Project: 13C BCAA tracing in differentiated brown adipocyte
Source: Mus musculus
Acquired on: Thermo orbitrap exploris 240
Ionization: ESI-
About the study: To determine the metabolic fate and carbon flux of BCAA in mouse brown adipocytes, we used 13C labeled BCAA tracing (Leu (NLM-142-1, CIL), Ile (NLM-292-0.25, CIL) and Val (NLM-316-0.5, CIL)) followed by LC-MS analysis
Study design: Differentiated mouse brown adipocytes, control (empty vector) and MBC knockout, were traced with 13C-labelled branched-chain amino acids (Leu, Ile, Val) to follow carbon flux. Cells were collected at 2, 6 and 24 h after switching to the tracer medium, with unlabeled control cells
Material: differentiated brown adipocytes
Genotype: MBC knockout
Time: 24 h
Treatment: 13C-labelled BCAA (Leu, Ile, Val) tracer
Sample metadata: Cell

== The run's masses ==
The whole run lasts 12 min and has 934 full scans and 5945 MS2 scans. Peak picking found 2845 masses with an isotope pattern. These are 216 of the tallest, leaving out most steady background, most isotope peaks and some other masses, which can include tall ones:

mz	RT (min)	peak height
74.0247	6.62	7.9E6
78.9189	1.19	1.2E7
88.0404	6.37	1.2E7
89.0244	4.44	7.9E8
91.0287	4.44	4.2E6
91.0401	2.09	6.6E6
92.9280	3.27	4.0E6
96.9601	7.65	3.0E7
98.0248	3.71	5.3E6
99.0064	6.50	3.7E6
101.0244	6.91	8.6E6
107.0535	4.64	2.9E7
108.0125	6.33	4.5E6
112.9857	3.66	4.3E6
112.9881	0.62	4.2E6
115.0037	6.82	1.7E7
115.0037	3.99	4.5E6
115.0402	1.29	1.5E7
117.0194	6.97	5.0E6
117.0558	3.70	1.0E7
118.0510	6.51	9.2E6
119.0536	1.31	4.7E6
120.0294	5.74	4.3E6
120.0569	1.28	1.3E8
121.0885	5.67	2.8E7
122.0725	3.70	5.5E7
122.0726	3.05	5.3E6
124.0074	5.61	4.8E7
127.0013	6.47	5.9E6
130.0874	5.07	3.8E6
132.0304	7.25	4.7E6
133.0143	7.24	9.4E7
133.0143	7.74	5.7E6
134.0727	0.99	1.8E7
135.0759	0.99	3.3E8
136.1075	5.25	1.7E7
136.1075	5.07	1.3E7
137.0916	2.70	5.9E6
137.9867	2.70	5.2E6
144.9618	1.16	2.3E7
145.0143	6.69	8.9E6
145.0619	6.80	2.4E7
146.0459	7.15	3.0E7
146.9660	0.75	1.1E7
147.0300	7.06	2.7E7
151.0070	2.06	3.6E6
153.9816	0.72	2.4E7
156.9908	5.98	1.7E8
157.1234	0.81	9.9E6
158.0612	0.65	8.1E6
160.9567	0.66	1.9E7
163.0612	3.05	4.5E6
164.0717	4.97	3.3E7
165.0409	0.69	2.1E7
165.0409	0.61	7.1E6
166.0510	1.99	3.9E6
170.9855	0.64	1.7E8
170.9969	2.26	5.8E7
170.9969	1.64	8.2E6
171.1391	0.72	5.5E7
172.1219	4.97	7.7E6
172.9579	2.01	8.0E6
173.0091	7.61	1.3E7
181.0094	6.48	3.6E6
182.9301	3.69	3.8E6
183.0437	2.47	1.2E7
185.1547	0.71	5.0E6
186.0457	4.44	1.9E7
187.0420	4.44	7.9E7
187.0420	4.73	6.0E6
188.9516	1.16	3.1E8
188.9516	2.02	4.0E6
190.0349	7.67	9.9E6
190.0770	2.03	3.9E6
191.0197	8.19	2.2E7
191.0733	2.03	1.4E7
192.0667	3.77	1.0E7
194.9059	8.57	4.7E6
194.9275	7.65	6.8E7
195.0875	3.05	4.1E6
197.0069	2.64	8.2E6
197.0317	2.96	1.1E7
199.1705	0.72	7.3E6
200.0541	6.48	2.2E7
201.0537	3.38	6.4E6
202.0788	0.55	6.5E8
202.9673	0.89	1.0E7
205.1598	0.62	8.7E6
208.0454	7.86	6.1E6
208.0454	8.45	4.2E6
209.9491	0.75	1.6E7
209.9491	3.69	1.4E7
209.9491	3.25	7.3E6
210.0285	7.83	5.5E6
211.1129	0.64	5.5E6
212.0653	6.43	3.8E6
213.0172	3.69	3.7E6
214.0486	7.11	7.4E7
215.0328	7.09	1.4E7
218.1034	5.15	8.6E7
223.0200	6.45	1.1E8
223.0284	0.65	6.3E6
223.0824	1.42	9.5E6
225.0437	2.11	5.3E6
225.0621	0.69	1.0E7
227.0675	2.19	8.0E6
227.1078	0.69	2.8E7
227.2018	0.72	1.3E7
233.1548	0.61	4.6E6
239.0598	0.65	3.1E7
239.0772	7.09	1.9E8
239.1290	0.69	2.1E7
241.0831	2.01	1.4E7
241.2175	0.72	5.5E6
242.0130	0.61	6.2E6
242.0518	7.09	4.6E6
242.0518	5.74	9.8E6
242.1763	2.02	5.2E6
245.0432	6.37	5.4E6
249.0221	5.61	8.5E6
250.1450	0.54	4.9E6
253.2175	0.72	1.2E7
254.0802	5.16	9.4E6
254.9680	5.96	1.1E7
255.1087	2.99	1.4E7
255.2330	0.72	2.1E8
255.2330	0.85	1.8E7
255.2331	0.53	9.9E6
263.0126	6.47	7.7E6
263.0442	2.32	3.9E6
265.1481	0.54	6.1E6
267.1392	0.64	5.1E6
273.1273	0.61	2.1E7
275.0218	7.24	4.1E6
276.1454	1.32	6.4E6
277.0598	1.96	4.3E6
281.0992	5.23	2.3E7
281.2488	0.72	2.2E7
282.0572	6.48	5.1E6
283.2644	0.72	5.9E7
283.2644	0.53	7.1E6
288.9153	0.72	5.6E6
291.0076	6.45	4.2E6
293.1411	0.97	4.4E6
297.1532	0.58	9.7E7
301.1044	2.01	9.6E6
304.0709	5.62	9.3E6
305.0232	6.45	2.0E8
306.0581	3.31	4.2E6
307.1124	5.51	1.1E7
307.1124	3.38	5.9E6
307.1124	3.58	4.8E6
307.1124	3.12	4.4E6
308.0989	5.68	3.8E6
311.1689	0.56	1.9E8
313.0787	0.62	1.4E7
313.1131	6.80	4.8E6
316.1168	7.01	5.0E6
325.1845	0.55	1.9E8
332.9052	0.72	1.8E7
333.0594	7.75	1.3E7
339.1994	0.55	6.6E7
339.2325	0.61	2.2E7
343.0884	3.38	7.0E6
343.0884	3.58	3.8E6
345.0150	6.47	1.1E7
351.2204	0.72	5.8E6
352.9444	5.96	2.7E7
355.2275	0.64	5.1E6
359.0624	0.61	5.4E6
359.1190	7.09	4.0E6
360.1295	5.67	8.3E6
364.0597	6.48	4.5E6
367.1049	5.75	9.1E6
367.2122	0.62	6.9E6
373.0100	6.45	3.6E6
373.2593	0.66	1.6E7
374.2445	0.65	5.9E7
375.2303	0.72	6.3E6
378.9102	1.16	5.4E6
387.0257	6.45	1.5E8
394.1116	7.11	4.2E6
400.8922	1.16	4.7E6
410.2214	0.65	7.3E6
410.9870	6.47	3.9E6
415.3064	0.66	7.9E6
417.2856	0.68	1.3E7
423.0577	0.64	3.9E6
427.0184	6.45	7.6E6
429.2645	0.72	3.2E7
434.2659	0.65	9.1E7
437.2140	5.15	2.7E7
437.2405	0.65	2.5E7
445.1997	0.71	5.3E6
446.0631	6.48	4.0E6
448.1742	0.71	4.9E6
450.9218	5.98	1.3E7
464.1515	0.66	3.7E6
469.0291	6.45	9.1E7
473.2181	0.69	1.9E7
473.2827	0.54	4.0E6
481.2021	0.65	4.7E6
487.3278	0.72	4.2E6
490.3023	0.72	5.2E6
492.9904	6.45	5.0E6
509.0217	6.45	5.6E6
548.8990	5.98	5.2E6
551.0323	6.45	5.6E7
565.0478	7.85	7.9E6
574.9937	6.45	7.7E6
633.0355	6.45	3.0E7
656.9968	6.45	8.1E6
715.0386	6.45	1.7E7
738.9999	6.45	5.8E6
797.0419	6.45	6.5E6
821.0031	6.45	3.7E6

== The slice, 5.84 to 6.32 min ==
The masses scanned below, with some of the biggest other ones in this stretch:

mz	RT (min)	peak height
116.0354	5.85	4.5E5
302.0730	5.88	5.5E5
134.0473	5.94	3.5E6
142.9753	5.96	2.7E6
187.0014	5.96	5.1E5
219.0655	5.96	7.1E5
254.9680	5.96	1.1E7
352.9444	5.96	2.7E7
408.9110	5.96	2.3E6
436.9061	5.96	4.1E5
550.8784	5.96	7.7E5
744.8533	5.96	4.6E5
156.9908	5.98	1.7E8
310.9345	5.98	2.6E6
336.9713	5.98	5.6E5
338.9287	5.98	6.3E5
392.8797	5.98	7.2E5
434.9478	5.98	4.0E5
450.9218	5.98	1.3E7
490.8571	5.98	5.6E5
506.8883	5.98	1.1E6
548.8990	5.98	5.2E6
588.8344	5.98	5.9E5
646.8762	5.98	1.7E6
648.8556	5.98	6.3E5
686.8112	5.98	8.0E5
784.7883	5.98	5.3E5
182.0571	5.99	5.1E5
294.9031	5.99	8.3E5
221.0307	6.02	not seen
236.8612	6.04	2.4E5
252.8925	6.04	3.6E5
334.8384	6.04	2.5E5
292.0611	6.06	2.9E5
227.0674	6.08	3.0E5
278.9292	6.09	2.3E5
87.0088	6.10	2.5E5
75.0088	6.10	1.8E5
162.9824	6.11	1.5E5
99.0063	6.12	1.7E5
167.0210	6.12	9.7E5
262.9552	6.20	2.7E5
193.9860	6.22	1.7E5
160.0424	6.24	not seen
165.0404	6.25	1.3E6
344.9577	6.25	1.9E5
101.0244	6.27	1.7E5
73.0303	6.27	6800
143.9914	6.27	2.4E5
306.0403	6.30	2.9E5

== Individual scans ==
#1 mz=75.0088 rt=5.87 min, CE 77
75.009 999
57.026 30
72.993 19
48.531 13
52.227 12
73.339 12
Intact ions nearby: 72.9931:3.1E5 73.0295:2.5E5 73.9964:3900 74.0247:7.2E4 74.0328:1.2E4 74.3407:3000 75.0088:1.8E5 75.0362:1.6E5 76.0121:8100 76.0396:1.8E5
Composition C2H3O3-; not identified further. This scan alone may not settle the call.

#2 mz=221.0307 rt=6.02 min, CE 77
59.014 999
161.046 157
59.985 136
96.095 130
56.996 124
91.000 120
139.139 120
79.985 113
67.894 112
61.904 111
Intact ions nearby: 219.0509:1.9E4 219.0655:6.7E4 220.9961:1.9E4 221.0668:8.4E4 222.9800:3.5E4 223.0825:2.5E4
Reads as inorganic or metal-containing ion. This scan alone may not settle the call.

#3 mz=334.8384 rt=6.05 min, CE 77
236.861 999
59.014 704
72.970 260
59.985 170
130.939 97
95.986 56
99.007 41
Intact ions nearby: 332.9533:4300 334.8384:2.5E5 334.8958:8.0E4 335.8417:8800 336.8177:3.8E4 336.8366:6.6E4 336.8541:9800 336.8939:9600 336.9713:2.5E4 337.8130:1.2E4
Reads as inorganic or metal-containing ion.

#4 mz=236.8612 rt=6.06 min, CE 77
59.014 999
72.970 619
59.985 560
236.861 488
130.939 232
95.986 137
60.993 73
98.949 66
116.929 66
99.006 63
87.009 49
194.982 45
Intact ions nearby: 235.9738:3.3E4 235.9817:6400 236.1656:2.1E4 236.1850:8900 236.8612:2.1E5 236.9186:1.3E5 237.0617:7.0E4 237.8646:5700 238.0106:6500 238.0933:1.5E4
Reads as inorganic or metal-containing ion. The spectrum may be mixed.

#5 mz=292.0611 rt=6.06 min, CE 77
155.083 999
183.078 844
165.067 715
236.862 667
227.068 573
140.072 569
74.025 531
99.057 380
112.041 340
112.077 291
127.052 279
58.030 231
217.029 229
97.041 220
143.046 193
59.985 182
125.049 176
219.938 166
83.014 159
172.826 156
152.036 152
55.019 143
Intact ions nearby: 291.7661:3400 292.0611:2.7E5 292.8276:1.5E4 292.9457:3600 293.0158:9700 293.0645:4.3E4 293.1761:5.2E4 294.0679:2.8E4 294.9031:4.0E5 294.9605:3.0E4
Ion formula probably C9H14N3O6S-.
Assigned peaks:
- 227.068 = C9H11N2O5- (H3NOS lost)
- 217.029 = C7H9N2O4S- (C2H5NO2 lost)
- 183.078 = C8H11N2O3- (CH3NO3S lost)
- 165.067 = C8H9N2O2- (CH5NO4S lost)
- 155.083 = C7H11N2O2- (C2H3NO4S lost)
- 152.036 = C7H6NO3- (C2H8N2O3S lost)
- 143.046 = C5H7N2O3- (C4H7NO3S lost)
- 140.072 = C7H10NO2- (C2H4N2O4S lost)
- 127.052 = C5H7N2O2- (C4H7NO4S lost)
- 125.049 = C6H7NO2-•
- 112.077 = C6H10NO- (C3H4N2O5S lost)
- 112.041 = C5H6NO2- (C4H8N2O4S lost)
- 99.057 = C4H7N2O- (C5H7NO5S lost)
- 97.041 = C4H5N2O- (C5H9NO5S lost)
- 83.014 = C4H3O2-
- 74.025 = C2H4NO2-
- 58.030 = C2H4NO-
- 55.019 = C3H3O-

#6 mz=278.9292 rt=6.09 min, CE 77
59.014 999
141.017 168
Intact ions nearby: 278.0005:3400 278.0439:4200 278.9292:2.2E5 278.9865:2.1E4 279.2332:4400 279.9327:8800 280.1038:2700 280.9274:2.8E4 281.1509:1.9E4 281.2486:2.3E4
Likely salt cluster ion: C4H6O8ClNaK-.

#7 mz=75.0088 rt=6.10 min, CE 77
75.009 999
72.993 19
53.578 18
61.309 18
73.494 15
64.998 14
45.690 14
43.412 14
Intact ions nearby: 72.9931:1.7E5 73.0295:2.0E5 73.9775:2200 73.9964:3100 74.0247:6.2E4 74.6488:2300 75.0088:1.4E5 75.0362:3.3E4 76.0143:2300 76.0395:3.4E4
Composition C2H3O3-; not identified further. This scan alone may not settle the call.

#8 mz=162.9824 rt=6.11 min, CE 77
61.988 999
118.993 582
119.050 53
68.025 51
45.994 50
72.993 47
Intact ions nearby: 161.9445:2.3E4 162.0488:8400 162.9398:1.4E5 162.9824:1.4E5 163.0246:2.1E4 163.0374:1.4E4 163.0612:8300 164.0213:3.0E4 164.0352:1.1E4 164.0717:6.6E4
Ion formula probably C3F5O2-. Much of the strong signal is not assigned to this ion. The spectrum may be mixed.

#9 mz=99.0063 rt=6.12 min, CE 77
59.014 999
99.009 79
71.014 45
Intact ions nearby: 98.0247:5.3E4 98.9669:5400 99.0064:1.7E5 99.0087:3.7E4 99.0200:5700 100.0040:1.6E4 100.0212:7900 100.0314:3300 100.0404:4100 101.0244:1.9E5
Ion C4H3O3-, likely [M-H]- of C4H4O3; structure open.
Assigned peaks:
- 99.009 = C4H3O3- precursor
- 71.014 = C3H3O2- (CO lost)

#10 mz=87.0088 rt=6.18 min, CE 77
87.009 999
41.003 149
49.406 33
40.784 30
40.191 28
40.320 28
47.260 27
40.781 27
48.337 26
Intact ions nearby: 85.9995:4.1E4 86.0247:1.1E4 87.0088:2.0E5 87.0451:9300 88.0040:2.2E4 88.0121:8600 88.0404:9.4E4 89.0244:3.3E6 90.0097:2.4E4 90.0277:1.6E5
Composition C3H3O3-; not identified further. This scan alone may not settle the call.

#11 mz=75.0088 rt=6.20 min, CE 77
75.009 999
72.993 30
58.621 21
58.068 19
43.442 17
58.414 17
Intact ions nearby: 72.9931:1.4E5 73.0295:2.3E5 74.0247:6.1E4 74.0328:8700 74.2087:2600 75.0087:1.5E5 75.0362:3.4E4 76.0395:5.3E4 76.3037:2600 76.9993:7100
Composition C2H3O3-; not identified further. This scan alone may not settle the call.

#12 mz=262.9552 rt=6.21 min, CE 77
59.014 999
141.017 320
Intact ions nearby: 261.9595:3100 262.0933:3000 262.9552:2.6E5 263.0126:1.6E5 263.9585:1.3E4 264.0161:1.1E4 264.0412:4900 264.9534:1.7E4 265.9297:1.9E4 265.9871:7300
Likely salt cluster ion: C4H6O8ClNa2-.

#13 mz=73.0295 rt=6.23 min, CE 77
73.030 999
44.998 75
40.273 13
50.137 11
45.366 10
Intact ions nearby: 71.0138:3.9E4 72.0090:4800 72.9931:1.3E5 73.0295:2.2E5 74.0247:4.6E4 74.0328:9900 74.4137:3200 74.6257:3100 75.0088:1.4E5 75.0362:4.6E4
Composition C3H5O2-; not identified further. This scan alone may not settle the call.
Candidates for C3H6O2 [M-H]-, with the chance of each:
- 0.26 propionate, CCC(=O)O
- 0.74 something else
Assigned peaks:
- 73.030 = C3H5O2- precursor
- 44.998 = CHO2- (C2H4 lost)

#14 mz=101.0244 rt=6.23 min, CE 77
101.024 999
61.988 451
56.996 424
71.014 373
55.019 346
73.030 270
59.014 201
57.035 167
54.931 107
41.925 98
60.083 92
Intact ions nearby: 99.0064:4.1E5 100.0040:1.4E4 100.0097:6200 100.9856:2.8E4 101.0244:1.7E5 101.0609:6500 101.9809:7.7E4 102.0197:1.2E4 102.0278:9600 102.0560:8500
Composition C4H5O3-; not identified further.
Assigned peaks:
- 101.024 = C4H5O3- precursor
- 73.030 = C3H5O2- (CO lost)
- 71.014 = C3H3O2- (CH2O lost)
- 59.014 = C2H3O2- (C2H2O lost)
- 57.035 = C3H5O- (CO2 lost)
- 55.019 = C3H3O- (CH2O2 lost)

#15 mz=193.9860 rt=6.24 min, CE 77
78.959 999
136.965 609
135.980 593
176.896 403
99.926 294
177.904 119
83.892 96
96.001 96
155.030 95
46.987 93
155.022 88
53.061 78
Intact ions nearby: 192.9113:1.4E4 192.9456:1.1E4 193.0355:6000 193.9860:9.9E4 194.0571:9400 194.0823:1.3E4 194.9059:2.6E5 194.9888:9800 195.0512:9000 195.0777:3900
Ranked ion formulas (unconfirmed): C4H5NO6P-, score 0.76. The first would be C4H6NO6P as [M-H]-. If C4H5NO6P-: assigned ions: 136.965 C2H2O5P-, 135.980 C2H3NO4P-, 78.959 O3P-.

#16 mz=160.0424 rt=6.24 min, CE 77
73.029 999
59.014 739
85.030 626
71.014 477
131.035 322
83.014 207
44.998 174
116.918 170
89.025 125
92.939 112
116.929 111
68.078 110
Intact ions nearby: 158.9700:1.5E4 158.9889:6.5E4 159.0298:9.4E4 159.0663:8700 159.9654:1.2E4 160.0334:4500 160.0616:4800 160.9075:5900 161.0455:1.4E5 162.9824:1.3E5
By mass alone: 85.030 C4H5O2-, 83.014 C4H3O2-, 73.029 C3H5O2-, 71.014 C3H3O2-, 59.014 C2H3O2-.

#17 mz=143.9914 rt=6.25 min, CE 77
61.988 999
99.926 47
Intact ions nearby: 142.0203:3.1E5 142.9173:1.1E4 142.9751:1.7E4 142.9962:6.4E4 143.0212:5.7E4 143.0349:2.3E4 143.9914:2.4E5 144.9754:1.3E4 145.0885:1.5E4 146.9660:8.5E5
Likely salt cluster ion: C2H3NO5Na-. This scan alone may not settle the call.

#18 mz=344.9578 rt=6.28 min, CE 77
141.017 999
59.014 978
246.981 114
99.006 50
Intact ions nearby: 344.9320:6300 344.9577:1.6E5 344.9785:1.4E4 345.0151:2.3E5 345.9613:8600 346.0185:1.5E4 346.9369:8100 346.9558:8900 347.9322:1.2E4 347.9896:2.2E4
By mass alone: 59.014 C2H3O2-. The spectrum may be mixed.

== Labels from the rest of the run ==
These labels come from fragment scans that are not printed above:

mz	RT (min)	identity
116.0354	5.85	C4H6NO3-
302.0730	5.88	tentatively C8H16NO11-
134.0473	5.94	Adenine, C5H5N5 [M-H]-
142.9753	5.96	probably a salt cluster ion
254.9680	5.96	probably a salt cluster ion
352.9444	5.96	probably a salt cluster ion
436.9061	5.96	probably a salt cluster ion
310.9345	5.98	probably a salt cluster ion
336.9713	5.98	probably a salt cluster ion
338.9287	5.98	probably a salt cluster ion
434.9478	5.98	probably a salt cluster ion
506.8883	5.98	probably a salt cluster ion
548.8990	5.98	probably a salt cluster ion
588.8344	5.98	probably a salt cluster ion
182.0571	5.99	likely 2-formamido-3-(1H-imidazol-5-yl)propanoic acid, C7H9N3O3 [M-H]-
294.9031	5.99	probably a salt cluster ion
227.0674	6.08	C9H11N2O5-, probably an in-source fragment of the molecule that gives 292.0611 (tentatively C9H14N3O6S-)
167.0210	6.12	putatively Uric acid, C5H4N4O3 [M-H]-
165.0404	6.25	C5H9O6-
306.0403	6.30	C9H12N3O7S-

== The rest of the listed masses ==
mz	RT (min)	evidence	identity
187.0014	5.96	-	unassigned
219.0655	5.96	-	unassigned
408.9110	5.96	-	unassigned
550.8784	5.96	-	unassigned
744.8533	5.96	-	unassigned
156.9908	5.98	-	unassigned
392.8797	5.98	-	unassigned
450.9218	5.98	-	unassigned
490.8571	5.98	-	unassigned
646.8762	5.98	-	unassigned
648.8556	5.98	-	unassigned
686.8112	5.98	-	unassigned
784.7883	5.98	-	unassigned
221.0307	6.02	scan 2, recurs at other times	probably an inorganic or metal-containing ion (not in the survey scan, so doubtful) (perhaps background, or a peak's tail)
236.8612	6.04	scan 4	probably an inorganic or metal-containing ion
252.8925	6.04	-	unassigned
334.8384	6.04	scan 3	probably an inorganic or metal-containing ion
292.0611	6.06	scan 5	tentatively C9H14N3O6S-
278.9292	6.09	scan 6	probably a salt cluster ion
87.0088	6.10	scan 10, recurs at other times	probably C3H3O3- (perhaps background, or a peak's tail)
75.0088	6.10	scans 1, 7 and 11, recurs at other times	probably C2H3O3- (perhaps background, or a peak's tail)
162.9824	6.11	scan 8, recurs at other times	tentatively C3F5O2- (the spectrum may be mixed) (perhaps background, or a peak's tail)
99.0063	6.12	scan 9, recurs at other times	probably C4H4O3 [M-H]- (perhaps background, or a peak's tail)
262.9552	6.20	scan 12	probably a salt cluster ion
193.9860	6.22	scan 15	unassigned
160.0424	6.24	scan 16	unassigned
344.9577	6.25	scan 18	unassigned
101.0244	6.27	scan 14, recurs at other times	C4H5O3- (perhaps background, or a peak's tail)
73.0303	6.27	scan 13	probably C3H5O2-
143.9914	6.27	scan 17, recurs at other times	probably a salt cluster ion (perhaps background, or a peak's tail)